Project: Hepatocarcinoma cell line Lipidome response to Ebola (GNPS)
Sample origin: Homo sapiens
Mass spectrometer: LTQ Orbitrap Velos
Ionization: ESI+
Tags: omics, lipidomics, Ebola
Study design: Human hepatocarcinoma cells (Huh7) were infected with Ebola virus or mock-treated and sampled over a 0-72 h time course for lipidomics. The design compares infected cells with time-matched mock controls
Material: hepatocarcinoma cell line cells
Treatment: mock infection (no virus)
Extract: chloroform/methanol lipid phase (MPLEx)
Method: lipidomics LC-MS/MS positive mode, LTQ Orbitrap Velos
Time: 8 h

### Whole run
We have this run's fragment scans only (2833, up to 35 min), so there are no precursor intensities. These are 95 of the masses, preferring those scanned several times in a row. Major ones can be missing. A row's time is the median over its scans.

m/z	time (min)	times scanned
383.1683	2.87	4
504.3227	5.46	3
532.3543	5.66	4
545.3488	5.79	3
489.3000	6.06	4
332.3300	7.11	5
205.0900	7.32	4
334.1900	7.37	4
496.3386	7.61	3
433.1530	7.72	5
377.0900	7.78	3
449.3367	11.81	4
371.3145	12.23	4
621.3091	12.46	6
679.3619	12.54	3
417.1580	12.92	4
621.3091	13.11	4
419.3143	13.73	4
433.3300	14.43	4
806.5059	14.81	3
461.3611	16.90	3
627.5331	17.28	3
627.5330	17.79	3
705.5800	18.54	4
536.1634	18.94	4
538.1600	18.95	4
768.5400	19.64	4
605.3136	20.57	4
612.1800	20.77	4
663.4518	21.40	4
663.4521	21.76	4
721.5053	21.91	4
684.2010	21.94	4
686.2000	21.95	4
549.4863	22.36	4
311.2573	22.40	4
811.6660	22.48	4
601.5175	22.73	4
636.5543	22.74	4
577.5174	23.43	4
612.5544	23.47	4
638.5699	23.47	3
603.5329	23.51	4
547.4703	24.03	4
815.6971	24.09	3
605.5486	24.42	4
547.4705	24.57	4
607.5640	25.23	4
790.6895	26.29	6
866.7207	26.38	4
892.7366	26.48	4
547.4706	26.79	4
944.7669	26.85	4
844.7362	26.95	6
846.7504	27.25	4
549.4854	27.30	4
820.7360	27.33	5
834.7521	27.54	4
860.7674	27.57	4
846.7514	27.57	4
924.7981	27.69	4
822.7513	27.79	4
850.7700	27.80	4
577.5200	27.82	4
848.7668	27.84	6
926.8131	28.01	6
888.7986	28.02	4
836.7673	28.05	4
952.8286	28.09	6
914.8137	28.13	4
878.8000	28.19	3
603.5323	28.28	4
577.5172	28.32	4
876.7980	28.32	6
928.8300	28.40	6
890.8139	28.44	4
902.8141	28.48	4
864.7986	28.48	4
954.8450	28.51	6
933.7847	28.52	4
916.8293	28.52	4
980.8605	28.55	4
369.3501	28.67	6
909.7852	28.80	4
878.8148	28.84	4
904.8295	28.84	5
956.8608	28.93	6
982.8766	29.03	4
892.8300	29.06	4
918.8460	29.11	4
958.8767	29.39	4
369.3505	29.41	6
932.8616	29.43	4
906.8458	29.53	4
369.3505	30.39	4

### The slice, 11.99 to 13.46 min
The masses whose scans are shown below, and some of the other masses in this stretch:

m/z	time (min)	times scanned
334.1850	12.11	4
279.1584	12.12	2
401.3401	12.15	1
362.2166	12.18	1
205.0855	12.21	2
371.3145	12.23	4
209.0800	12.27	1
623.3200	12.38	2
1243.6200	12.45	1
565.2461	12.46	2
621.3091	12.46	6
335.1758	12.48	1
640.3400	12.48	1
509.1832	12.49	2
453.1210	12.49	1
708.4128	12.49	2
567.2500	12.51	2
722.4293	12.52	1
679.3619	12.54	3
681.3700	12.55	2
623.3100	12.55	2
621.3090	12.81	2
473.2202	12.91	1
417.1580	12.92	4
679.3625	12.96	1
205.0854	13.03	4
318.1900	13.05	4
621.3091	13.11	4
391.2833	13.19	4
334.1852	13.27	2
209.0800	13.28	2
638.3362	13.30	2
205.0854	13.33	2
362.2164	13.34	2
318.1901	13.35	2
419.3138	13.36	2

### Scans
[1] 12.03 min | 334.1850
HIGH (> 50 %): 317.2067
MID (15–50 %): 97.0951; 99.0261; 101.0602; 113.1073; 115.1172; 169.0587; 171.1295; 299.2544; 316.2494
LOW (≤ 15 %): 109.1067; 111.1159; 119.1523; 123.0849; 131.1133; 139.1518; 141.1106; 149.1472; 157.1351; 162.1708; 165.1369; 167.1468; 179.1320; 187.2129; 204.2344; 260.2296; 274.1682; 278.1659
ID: By mass alone: 162.1708 C6H20N5+, 113.1073 C6H13N2+, 101.0602 C5H9O2+.

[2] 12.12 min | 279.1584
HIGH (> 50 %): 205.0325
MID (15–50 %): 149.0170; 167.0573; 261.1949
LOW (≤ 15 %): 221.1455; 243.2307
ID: Ion formula C16H23O4+; adduct and structure open. This scan alone may not settle the call. Some main peaks are unassigned, so the spectrum may be mixed.

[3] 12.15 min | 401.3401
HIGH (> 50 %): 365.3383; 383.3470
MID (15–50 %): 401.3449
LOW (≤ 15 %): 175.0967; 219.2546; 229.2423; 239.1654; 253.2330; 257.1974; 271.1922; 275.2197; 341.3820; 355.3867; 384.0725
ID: Best ion formula, uncertain: C27H45O2+. This scan alone may not settle the call. Some main peaks are unassigned, so the spectrum may be mixed.

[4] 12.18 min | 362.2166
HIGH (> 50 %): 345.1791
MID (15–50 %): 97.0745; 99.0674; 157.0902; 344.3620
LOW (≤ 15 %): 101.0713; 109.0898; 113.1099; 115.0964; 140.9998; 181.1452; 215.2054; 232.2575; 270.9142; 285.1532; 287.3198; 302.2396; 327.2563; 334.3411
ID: Ion formula C17H32NO7+; adduct and structure open. This scan alone may not settle the call.

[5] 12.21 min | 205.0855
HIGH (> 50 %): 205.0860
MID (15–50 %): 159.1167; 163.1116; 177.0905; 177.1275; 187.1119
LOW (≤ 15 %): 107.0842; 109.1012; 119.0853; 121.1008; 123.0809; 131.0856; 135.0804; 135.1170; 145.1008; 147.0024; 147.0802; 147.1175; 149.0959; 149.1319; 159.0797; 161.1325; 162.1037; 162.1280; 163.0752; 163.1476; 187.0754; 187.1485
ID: Best ion formula, uncertain: C12H13O3+. This scan alone may not settle the call.

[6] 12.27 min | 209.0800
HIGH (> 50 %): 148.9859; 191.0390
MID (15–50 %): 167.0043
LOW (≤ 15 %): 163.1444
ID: Best ion formula, uncertain: C11H13O4+. This scan alone may not settle the call. Some main peaks are unassigned, so the spectrum may be mixed.

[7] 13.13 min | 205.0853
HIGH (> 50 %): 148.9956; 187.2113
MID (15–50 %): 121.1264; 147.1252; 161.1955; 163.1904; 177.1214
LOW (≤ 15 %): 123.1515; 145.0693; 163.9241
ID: Best ion formula, uncertain: C12H13O3+. This scan alone may not settle the call. Some main peaks are unassigned, so the spectrum may be mixed.

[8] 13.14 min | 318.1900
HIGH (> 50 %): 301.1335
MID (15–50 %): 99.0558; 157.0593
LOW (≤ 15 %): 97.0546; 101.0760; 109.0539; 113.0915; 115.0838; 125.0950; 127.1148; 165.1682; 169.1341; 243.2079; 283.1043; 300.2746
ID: Ion formula C15H28NO6+; adduct and structure open. This scan alone may not settle the call. Some main peaks are unassigned, so the spectrum may be mixed.

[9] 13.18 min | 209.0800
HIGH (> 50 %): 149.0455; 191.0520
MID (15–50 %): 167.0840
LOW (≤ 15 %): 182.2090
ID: Best ion formula, uncertain: C11H13O4+. This scan alone may not settle the call. Some main peaks are unassigned, so the spectrum may be mixed.

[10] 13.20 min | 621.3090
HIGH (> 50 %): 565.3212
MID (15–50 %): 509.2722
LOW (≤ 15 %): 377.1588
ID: Best ion formula, uncertain: C33H51O7P2+. This scan alone may not settle the call.
Candidates for C33H50O7P2 [M+H]+, with the chance of each:
0.22 CC(C)(C)c1ccc(OP2OCC3(CO2)COP(=O)(Oc2ccc(C(C)(C)C)cc2C(C)(C)C)OC3)c(C(C)(C)C)c1
0.78 not listed
Assigned peaks:
565.3212 = C31H51O5P2+

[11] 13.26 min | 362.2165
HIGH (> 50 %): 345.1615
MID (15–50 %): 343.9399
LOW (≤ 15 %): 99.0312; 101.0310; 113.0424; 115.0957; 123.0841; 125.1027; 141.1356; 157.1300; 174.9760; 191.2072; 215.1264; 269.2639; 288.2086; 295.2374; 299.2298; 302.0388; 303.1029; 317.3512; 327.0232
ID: Ion formula C17H32NO7+; adduct and structure open. This scan alone may not settle the call. Some main peaks are unassigned, so the spectrum may be mixed.

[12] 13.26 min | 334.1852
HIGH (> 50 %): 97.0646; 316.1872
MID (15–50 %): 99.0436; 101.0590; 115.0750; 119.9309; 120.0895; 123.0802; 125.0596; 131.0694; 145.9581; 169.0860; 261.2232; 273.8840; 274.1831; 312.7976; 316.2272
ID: C15H28NO7+; most likely C15H24O7 as [M+NH4]+. No structure assigned. This scan alone may not settle the call.
Assigned peaks:
97.0646 = C6H9O+
99.0436 = C5H7O2+
101.0590 = C5H9O2+
115.0750 = C6H11O2+
123.0802 = C8H11O+
125.0596 = C7H9O2+
131.0694 = C6H11O3+
169.0860 = C9H13O3+

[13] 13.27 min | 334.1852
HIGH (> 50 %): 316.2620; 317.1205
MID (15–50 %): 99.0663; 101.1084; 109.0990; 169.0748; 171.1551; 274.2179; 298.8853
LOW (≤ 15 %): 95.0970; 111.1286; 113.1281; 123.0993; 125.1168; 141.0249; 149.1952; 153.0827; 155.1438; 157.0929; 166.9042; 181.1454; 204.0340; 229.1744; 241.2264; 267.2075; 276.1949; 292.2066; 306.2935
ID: Ion formula C15H28NO7+; adduct and structure open. This scan alone may not settle the call. Some main peaks are unassigned, so the spectrum may be mixed.

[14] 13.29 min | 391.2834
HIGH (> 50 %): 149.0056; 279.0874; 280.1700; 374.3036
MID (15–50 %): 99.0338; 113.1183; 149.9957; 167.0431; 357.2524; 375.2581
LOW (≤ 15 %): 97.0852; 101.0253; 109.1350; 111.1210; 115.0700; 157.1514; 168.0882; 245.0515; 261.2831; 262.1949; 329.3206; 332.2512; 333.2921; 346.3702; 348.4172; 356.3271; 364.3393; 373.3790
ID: Ion formula C24H39O4+; adduct and structure open. This scan alone may not settle the call. Some main peaks are unassigned, so the spectrum may be mixed.

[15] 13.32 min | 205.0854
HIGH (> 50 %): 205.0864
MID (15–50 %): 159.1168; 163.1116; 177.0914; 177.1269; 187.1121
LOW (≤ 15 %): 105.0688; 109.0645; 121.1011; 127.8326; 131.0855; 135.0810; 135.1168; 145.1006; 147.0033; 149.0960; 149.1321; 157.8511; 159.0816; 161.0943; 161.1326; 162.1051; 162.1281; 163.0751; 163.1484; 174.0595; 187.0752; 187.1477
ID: Best ion formula, uncertain: C12H13O3+. This scan alone may not settle the call.

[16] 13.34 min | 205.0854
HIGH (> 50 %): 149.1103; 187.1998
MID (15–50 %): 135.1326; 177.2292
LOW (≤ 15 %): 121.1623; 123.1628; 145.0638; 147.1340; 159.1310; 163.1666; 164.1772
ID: Best ion formula, uncertain: C12H13O3+. This scan alone may not settle the call. Some main peaks are unassigned, so the spectrum may be mixed.

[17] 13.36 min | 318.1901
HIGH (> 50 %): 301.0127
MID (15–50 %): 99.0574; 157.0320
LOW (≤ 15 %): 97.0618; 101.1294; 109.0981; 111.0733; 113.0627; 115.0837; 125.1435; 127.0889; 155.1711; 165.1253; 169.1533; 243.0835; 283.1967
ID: Ion formula C15H28NO6+; adduct and structure open. This scan alone may not settle the call. Some main peaks are unassigned, so the spectrum may be mixed.

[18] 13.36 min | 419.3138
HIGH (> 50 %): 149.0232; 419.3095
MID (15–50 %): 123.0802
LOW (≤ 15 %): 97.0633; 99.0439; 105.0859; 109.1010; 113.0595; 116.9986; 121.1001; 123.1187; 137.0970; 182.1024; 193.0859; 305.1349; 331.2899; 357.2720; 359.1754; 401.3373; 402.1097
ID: By mass alone: 123.0802 C8H11O+, 113.0595 C6H9O2+, 109.1010 C8H13+, 99.0439 C5H7O2+. Tentative formulas, best first: C26H43O4+ 0.45.

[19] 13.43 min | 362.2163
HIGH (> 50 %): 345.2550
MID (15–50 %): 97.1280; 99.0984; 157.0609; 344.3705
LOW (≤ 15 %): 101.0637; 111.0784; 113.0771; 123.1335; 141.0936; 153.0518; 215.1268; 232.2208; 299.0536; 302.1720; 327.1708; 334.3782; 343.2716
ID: Ion formula C17H32NO7+; adduct and structure open. This scan alone may not settle the call. Some main peaks are unassigned, so the spectrum may be mixed.

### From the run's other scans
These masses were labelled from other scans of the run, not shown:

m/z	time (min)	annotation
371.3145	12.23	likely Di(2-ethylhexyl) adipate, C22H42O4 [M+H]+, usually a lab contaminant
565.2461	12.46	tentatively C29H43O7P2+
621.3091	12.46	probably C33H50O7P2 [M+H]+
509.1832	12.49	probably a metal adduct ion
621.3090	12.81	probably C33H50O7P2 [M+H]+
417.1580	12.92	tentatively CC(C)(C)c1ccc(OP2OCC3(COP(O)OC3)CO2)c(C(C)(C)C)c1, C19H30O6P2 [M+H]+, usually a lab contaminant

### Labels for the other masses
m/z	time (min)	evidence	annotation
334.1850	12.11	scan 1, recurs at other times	unknown (perhaps background, or a peak's tail)
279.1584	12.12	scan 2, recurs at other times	probably C16H23O4+ (the spectrum may be mixed) (perhaps background, or a peak's tail)
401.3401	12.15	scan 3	tentatively C27H45O2+ (the spectrum may be mixed)
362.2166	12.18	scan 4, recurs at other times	probably C17H32NO7+ (perhaps background, or a peak's tail)
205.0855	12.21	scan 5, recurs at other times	tentatively C12H13O3+ (perhaps background, or a peak's tail)
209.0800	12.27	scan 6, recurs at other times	tentatively C11H13O4+ (the spectrum may be mixed) (perhaps background, or a peak's tail)
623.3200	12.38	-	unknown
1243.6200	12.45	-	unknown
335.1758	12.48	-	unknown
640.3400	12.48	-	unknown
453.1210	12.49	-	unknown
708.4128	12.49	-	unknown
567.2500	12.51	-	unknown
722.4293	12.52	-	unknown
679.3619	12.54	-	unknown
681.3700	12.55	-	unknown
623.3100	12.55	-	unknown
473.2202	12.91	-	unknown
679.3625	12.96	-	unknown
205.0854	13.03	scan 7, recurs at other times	tentatively C12H13O3+ (the spectrum may be mixed) (perhaps background, or a peak's tail)
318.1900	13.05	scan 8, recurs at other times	probably C15H28NO6+ (the spectrum may be mixed) (perhaps background, or a peak's tail)
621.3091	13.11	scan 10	tentatively C33H51O7P2+
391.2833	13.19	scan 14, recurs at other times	probably C24H39O4+ (the spectrum may be mixed) (perhaps background, or a peak's tail)
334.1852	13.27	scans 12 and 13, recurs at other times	probably C15H24O7 [M+NH4]+ (perhaps background, or a peak's tail)
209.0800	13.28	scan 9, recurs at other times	tentatively C11H13O4+ (the spectrum may be mixed) (perhaps background, or a peak's tail)
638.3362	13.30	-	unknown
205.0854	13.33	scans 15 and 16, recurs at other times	tentatively C12H13O3+ (perhaps background, or a peak's tail)
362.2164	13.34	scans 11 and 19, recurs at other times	probably C17H32NO7+ (the spectrum may be mixed) (perhaps background, or a peak's tail)
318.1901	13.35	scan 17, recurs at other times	probably C15H28NO6+ (the spectrum may be mixed) (perhaps background, or a peak's tail)
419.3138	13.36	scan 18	unknown